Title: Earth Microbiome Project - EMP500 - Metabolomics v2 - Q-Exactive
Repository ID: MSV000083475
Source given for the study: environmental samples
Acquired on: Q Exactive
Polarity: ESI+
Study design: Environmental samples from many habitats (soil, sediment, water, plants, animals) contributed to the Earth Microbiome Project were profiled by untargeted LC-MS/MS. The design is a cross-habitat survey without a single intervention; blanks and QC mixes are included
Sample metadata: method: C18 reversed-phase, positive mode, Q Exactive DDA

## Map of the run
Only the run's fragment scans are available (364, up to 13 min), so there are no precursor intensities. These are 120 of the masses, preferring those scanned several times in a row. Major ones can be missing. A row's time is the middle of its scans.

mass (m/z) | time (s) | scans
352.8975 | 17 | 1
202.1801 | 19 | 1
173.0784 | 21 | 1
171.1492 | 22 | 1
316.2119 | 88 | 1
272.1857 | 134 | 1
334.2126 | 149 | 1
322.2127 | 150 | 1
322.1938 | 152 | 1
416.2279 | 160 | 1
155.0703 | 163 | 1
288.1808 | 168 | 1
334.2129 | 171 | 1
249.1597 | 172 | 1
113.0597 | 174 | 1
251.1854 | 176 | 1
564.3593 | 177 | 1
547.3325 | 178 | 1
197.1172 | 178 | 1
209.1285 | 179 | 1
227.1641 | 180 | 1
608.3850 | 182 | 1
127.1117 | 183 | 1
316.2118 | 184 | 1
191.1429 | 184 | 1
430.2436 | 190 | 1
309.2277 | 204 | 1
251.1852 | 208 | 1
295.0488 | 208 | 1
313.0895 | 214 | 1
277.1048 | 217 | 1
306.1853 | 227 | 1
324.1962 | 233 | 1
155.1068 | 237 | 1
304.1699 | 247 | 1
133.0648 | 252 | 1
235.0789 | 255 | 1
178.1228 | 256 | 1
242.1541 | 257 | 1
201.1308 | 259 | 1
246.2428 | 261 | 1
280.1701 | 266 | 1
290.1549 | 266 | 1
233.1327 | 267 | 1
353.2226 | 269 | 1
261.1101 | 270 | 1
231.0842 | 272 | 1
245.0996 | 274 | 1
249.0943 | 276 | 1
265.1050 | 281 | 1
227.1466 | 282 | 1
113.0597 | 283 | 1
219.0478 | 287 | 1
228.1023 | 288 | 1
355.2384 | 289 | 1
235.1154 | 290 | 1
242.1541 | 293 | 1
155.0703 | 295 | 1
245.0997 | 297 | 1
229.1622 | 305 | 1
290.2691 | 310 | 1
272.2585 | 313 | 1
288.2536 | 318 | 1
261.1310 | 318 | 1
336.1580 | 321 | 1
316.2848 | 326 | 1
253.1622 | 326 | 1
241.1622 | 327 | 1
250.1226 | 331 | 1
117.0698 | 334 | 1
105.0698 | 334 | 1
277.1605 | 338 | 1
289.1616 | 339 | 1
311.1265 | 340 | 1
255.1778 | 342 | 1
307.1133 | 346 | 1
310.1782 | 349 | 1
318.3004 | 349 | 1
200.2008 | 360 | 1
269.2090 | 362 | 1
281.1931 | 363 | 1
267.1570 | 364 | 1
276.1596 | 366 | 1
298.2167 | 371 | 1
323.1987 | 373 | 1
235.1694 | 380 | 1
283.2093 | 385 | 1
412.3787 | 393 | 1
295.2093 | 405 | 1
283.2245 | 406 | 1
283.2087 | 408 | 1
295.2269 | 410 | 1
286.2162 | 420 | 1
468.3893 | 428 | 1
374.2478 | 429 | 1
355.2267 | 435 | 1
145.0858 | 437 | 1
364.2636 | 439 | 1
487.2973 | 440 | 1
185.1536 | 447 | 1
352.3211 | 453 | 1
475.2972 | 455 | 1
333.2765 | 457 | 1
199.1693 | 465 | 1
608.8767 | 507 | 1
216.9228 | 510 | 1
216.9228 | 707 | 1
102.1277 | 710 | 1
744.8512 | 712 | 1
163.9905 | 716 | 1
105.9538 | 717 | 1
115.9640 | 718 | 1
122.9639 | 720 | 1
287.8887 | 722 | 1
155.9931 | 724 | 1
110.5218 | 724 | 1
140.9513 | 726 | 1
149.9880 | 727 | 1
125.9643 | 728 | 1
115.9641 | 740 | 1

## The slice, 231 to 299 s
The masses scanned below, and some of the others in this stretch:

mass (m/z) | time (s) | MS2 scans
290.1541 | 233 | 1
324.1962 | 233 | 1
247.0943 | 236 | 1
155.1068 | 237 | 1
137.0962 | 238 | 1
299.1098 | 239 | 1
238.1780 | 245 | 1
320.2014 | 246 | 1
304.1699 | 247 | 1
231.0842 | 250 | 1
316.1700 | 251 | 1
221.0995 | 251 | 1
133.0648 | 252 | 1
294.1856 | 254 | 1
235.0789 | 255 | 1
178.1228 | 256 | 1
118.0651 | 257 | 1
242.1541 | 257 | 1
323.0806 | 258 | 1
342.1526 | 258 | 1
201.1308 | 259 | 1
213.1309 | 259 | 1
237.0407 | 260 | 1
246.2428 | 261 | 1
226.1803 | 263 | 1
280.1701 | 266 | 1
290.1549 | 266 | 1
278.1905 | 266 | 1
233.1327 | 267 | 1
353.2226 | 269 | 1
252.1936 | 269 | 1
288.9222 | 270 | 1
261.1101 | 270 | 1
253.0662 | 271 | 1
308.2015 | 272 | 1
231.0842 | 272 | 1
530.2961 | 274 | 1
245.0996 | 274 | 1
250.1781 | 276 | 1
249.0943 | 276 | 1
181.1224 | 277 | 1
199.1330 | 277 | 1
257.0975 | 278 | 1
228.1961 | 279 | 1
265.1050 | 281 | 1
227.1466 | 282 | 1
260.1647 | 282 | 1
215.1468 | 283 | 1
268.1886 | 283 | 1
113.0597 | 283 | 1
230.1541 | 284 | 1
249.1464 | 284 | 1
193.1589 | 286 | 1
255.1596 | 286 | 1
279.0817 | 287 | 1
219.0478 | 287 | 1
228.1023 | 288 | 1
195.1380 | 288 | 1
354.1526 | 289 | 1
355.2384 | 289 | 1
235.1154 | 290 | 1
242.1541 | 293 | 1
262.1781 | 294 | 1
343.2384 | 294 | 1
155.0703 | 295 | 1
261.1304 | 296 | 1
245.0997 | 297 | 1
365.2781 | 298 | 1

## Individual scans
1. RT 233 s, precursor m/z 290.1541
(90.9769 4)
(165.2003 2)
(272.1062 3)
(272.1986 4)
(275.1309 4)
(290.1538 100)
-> Tentative composition C20H20NO+. Another ion of the same compound would help confirm this.

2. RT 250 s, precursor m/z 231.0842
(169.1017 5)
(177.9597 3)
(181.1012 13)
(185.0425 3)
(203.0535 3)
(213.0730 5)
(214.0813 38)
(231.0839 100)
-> Tentative composition C14H15OS+. (p = 0.53).
Peaks: 231.0839 C14H15OS+ (precursor) | 214.0813 C14H14S+• | 213.0730 C14H13S+ loss of H2O | 203.0535 C12H11OS+ loss of C2H4 | 185.0425 C12H9S+ loss of C2H6O | 181.1012 C14H13+ loss of H2OS | 169.1017 C13H13+ loss of CH2OS
Possible structures for C14H14OS [M+H]+ (probability): 13% 1-methyl-4-(4-methylphenyl)sulfinylbenzene, Cc1ccc(S(=O)c2ccc(C)cc2)cc1 | 87% not listed

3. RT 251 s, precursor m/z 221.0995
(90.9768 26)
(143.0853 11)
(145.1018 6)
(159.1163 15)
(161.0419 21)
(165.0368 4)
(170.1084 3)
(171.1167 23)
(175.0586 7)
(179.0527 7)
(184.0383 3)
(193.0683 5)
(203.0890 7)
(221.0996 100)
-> Composition C13H17OS+; not identified further. (p = 0.99).
Peaks: 221.0996 C13H17OS+ (precursor) | 203.0890 C13H15S+ loss of H2O | 193.0683 C11H13OS+ loss of C2H4 | 179.0527 C10H11OS+ loss of C3H6 | 175.0586 C11H11S+ loss of C2H6O | 171.1167 C13H15+ loss of H2OS | 170.1084 C13H14+• | 165.0368 C9H9OS+ loss of C4H8 | 161.0419 C10H9S+ loss of C3H8O | 159.1163 C12H15+ loss of CH2OS | 145.1018 C11H13+ loss of C2H4OS | 143.0853 C11H11+ loss of C2H6OS

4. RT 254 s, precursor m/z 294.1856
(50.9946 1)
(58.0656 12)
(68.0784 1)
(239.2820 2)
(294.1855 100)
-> Tentative composition C20H24NO+. (p = 0.68).
Peaks: 294.1855 C20H24NO+ (precursor) | 58.0656 C3H8N+

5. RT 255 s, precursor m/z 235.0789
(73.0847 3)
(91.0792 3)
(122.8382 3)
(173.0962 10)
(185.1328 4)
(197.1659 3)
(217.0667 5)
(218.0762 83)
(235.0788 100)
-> Tentative composition C13H15O2S+. Another ion of the same compound would help confirm this. (p = 0.87).
Peaks: 235.0788 C13H15O2S+ (precursor) | 218.0762 C13H14OS+• | 173.0962 C12H13O+ loss of CH2OS

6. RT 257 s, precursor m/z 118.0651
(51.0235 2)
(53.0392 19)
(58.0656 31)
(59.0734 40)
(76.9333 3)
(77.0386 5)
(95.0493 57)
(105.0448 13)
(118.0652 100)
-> Composition C8H8N+; not identified further.

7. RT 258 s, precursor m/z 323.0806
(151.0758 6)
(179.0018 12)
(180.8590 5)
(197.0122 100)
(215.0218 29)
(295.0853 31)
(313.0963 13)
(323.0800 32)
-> Likely metal adduct ion. (p = 0.71)

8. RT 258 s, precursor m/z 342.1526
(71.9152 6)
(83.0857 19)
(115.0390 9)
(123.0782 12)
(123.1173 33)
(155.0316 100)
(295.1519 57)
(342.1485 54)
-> Formula candidates: C14H25NNaO7+ 0.55. Top candidate: [M+Na]+ of C14H25NO7. Under C14H25NNaO7+: assigned product ions: 155.0316 C5H8NaO4+, 123.1173 C9H15+, 123.0782 C6H12NaO+, 115.0390 C5H7O3+, 83.0857 C6H11+. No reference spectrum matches.

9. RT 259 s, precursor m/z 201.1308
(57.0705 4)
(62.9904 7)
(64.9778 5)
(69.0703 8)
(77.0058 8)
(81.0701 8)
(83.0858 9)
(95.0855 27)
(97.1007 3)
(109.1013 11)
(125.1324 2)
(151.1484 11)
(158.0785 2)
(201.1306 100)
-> Composition C11H21OS+; not identified further. (p = 0.99).
Peaks: 201.1306 C11H21OS+ (precursor) | 151.1484 C11H19+ loss of H2OS | 125.1324 C9H17+ loss of C2H4OS | 109.1013 C8H13+ loss of C3H8OS | 97.1007 C7H13+ loss of C4H8OS | 95.0855 C7H11+ loss of C4H10OS | 83.0858 C6H11+ loss of C5H10OS | 81.0701 C6H9+ loss of C5H12OS | 77.0058 C2H5OS+ loss of C9H16 | 69.0703 C5H9+ loss of C6H12OS | 62.9904 CH3OS+ loss of C10H18 | 57.0705 C4H9+ loss of C7H12OS

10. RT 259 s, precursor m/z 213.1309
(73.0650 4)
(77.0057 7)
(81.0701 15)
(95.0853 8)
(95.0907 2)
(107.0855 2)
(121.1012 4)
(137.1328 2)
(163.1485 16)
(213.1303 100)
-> Composition C12H21OS+; not identified further. (p = 0.99).
Peaks: 213.1303 C12H21OS+ (precursor) | 163.1485 C12H19+ loss of H2OS | 137.1328 C10H17+ loss of C2H4OS | 121.1012 C9H13+ loss of C3H8OS | 107.0855 C8H11+ loss of C4H10OS | 95.0853 C7H11+ loss of C5H10OS | 81.0701 C6H9+ loss of C6H12OS | 77.0057 C2H5OS+ loss of C10H16 | 73.0650 C4H9O+ loss of C8H12S

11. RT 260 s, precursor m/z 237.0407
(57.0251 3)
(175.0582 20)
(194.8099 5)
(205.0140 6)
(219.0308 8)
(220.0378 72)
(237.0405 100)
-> Losses from the precursor: H2O to 219.0308. Formula candidates: C12H13OS2+ 0.63. Top candidate: [M+H]+ of C12H12OS2. Under C12H13OS2+: assigned product ions: 205.0140 C11H9S2+, 175.0582 C11H11S+. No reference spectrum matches.

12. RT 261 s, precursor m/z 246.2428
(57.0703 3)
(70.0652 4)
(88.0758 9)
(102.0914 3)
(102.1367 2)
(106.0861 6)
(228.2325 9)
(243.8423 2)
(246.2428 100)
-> Composition C14H32NO2+; not identified further. (p = 1.00).
Peaks: 246.2428 C14H32NO2+ (precursor) | 228.2325 C14H30NO+ loss of H2O | 57.0703 C4H9+ loss of C10H23NO2

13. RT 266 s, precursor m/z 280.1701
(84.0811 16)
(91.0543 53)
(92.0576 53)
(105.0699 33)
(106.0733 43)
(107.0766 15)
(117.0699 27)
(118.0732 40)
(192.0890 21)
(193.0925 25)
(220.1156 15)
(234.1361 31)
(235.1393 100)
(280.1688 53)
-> Fragments with one fitting formula: 117.0699 C9H9+, 105.0699 C8H9+, 91.0543 C7H7+, 84.0811 C5H10N+. Formula: undetermined. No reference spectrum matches.

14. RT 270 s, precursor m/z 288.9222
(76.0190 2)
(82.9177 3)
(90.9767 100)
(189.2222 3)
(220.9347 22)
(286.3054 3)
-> Likely inorganic or metal-containing ion. (p = 0.65)

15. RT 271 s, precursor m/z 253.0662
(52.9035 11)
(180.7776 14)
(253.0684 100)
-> Composition C14H14NaOS+; not identified further. Another ion of the same compound would help confirm this.

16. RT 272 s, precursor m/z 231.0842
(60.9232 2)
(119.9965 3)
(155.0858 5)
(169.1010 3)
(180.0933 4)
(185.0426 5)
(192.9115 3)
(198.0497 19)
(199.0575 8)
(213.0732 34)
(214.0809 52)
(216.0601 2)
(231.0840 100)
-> C14H15OS+; most likely C14H14OS as [M+H]+. No structure assigned. (p = 0.88).
Peaks: 231.0840 C14H15OS+ (precursor) | 214.0809 C14H14S+• | 213.0732 C14H13S+ loss of H2O | 199.0575 C13H11S+ loss of CH4O | 198.0497 C13H10S+• | 185.0426 C12H9S+ loss of C2H6O | 169.1010 C13H13+ loss of CH2OS | 155.0858 C12H11+ loss of C2H4OS

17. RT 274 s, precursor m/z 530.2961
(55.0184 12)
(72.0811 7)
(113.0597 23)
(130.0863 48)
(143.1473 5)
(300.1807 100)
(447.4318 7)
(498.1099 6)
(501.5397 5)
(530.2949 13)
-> Formula candidates: C26H44NO10+ 0.79. Under C26H44NO10+: assigned ions: 300.1807 C15H26NO5+, 113.0597 C6H9O2+, 55.0184 C3H3O+. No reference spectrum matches.

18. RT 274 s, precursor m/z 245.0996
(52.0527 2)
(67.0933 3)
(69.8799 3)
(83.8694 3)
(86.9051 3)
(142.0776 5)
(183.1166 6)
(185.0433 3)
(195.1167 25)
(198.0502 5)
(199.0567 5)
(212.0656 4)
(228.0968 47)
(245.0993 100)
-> Formula candidates: C15H17OS+ 0.89. Under C15H17OS+: fragment formulas: 195.1167 C15H15+, 183.1166 C14H15+. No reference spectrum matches.

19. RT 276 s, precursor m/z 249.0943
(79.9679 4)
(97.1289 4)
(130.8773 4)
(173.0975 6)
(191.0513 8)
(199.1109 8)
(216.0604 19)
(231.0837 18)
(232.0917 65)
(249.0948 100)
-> Composition C14H17O2S+; not identified further. Another ion of the same compound would help confirm this. (p = 0.97).
Peaks: 249.0948 C14H17O2S+ (precursor) | 232.0917 C14H16OS+• | 231.0837 C14H15OS+ loss of H2O | 216.0604 C13H12OS+• | 199.1109 C14H15O+ loss of H2OS

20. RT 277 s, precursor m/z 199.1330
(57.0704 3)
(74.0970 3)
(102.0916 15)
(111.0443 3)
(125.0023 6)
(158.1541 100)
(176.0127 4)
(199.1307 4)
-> Composition C11H19O3+; not identified further. This scan alone may not settle the call. Much of the strong signal is not assigned to this ion.

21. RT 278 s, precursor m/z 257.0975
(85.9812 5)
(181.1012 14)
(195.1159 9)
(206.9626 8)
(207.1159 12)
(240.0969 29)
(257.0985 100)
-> Composition C14H18NaOS+; not identified further. Another ion of the same compound would help confirm this.

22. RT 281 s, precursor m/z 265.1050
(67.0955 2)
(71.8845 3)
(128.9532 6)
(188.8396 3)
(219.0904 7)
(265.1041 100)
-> Tentative composition C12H18NaO5+. This scan alone may not settle the call.

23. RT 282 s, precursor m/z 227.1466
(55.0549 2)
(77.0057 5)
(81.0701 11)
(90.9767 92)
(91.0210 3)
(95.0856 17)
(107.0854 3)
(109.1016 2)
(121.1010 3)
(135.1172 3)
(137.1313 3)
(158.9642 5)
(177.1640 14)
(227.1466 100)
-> Composition C13H23OS+; not identified further. This scan alone may not settle the call.

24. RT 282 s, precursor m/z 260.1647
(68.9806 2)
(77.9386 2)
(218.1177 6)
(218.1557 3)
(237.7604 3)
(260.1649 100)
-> Tentative composition C16H22NO2+.

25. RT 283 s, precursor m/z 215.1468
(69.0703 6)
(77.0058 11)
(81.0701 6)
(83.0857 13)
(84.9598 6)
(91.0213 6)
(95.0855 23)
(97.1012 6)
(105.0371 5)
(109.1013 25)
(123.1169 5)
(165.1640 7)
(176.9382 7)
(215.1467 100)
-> C12H23OS+; most likely C12H22OS as [M+H]+. No structure assigned. (p = 0.88).
Peaks: 215.1467 C12H23OS+ (precursor) | 165.1640 C12H21+ loss of H2OS | 123.1169 C9H15+ loss of C3H8OS | 109.1013 C8H13+ loss of C4H10OS | 105.0371 C4H9OS+ loss of C8H14 | 97.1012 C7H13+ loss of C5H10OS | 95.0855 C7H11+ loss of C5H12OS | 91.0213 C3H7OS+ loss of C9H16 | 83.0857 C6H11+ loss of C6H12OS | 81.0701 C6H9+ loss of C6H14OS | 77.0058 C2H5OS+ loss of C10H18 | 69.0703 C5H9+ loss of C7H14OS

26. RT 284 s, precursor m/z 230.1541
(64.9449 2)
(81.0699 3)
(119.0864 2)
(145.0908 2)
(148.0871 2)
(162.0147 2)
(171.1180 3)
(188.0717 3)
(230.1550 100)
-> Tentative composition C15H20NO+.

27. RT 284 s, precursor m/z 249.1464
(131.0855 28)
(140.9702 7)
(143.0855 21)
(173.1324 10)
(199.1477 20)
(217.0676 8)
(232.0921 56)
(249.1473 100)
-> Composition C13H22NaO3+; not identified further. Another ion of the same compound would help confirm this.

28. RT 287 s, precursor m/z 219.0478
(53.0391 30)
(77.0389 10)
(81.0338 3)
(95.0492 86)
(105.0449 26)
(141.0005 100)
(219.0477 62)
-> [M+H]+ of C12H10O2S, probably Diphenylsulfone, O=S(=O)(c1ccccc1)c1ccccc1. (p = 0.90). Likely class: Benzene and substituted derivatives.
Peaks: 219.0477 C12H11O2S+ (precursor) | 141.0005 C6H5O2S+ (piece *S(=O)(=O)c1ccccc1) | 95.0492 C6H7O+ loss of C6H4OS | 77.0389 C6H5+ phenyl | 53.0391 C4H5+ loss of C8H6O2S
Possible structures for C12H10O2S [M+H]+ (probability): 90% Diphenylsulfone, O=S(=O)(c1ccccc1)c1ccccc1 | 10% not listed

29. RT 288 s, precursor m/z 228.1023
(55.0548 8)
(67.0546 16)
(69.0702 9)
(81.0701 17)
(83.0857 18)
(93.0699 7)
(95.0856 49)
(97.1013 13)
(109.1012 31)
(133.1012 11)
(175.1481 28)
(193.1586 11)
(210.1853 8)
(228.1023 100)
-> C14H14NO2+; most likely C14H13NO2 as [M+H]+. No structure assigned.

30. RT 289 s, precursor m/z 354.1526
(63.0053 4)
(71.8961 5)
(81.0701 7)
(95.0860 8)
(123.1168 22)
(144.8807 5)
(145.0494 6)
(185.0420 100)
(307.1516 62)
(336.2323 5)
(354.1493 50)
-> Formula candidates: C21H24NO2S+ 0.54; C15H25NNaO7+ 0.36. Top candidate: [M+H]+ of C21H23NO2S. Under C21H24NO2S+: peaks explained: 185.0420 C12H9S+, 123.1168 C9H15+, 95.0860 C7H11+, 81.0701 C6H9+. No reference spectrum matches.

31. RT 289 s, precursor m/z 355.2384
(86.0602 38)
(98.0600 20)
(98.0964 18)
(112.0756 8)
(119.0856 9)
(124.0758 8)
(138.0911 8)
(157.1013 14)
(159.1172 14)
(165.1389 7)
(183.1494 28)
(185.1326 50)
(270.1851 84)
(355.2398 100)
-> Tentative composition C22H31N2O2+. (p = 0.82).
Peaks: 355.2398 C22H31N2O2+ (precursor) | 270.1851 C18H24NO+ loss of C4H7NO | 185.1326 C14H17+ loss of C8H14N2O2 | 183.1494 C10H19N2O+ loss of C12H12O | 165.1389 C10H17N2+ loss of C12H14O2 | 159.1172 C12H15+ loss of C10H16N2O2 | 157.1013 C12H13+ loss of C10H18N2O2 | 138.0911 C8H12NO+ | 124.0758 C7H10NO+ | 119.0856 C9H11+ | 112.0756 C6H10NO+ | 98.0964 C6H12N+ | 98.0600 C5H8NO+ | 86.0602 C4H8NO+

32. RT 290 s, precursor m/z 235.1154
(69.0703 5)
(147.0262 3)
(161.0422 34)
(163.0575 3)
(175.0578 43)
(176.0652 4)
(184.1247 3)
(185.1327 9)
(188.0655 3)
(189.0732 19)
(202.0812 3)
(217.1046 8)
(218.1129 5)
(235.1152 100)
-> Composition C14H19OS+; not identified further. (p = 0.99).
Peaks: 235.1152 C14H19OS+ (precursor) | 218.1129 C14H18S+• | 217.1046 C14H17S+ loss of H2O | 189.0732 C12H13S+ loss of C2H6O | 185.1327 C14H17+ loss of H2OS | 175.0578 C11H11S+ loss of C3H8O | 163.0575 C10H11S+ loss of C4H8O | 161.0422 C10H9S+ loss of C4H10O | 147.0262 C9H7S+ loss of C5H12O | 69.0703 C5H9+ loss of C9H10OS

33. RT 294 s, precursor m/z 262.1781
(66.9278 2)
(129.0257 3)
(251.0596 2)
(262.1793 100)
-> Composition C14H25NNaO2+; not identified further. Another ion of the same compound would help confirm this.

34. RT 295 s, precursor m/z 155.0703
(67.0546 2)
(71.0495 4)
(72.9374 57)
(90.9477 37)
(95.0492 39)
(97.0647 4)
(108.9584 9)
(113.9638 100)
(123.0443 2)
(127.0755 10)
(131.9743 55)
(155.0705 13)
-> Composition C8H11O3+; not identified further. Much of the strong signal is not assigned to this ion.

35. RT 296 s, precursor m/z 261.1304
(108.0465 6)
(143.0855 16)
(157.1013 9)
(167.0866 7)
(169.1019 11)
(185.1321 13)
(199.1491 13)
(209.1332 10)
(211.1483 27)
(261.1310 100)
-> Fragments with one fitting formula: 157.1013 C12H13+, 143.0855 C11H11+. Formula: undetermined. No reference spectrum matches.

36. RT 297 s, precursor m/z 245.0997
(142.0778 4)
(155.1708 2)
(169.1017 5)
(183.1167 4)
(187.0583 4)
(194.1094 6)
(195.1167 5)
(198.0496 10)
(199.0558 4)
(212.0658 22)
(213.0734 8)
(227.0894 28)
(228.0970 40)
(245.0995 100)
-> Tentative composition C15H17OS+. (p = 0.53).
Peaks: 245.0995 C15H17OS+ (precursor) | 228.0970 C15H16S+• | 227.0894 C15H15S+ loss of H2O | 213.0734 C14H13S+ loss of CH4O | 212.0658 C14H12S+• | 198.0496 C13H10S+• | 195.1167 C15H15+ loss of H2OS | 194.1094 C15H14+• | 187.0583 C12H11S+ loss of C3H6O | 183.1167 C14H15+ loss of CH2OS | 169.1017 C13H13+ loss of C2H4OS | 142.0778 C11H10+•

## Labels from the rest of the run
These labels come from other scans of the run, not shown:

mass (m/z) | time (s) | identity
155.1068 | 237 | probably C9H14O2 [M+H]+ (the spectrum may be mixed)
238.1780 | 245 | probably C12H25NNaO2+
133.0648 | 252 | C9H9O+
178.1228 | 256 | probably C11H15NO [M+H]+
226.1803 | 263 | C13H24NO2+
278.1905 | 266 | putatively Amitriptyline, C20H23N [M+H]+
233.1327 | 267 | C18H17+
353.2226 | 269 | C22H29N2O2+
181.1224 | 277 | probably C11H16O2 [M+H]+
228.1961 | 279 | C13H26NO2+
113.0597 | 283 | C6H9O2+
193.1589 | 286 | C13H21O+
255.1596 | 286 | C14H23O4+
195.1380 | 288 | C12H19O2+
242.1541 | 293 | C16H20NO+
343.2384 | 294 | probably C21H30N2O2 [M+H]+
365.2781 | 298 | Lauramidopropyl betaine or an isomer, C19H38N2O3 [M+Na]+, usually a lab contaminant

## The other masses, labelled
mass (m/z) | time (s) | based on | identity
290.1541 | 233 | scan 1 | tentatively C20H20NO+
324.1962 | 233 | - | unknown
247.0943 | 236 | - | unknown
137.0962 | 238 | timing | probably [M+H-H2O]+ of the molecule that gives 155.1068 (C9H14O2)
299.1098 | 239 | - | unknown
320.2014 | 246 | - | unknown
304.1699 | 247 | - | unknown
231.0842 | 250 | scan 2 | tentatively C14H15OS+
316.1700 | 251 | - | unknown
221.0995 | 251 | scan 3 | C13H17OS+
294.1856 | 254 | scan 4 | tentatively C20H24NO+
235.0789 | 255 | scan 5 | tentatively C13H15O2S+
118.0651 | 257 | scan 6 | probably C8H8N+
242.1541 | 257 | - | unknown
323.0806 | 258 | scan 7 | probably a metal adduct ion
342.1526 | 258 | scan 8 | unknown
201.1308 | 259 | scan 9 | C11H21OS+
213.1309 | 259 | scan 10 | C12H21OS+
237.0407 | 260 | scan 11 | unknown
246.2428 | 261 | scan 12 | C14H32NO2+
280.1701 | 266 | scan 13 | unknown
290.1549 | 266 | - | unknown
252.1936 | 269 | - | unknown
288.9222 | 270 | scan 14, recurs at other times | probably an inorganic or metal-containing ion (perhaps background, or a peak's tail)
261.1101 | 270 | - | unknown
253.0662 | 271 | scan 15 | probably C14H14NaOS+
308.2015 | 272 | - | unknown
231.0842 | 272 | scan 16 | probably C14H14OS [M+H]+
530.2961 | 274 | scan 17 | unknown
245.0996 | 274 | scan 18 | unknown
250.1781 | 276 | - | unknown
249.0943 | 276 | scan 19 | probably C14H17O2S+
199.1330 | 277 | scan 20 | probably C11H19O3+ (the spectrum may be mixed)
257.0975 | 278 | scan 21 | probably C14H18NaOS+
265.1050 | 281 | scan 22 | tentatively C12H18NaO5+
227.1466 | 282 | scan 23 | probably C13H23OS+
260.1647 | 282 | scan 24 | tentatively C16H22NO2+
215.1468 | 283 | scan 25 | probably C12H22OS [M+H]+
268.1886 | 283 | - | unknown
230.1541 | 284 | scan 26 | tentatively C15H20NO+
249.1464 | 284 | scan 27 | probably C13H22NaO3+
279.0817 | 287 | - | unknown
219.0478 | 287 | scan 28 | likely Diphenylsulfone, C12H10O2S [M+H]+, usually a lab contaminant
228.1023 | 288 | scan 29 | probably C14H13NO2 [M+H]+
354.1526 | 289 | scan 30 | unknown
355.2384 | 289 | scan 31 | tentatively C22H31N2O2+
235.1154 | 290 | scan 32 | C14H19OS+
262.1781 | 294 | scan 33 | probably C14H25NNaO2+
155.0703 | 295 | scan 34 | probably C8H11O3+ (the spectrum may be mixed)
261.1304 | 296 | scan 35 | unknown
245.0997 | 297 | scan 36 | tentatively C15H17OS+

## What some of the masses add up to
- At 237 s, 2 masses probably come from one molecule, C9H14O2: 155.1068 [M+H]+ and 137.0962 [M+H-H2O]+.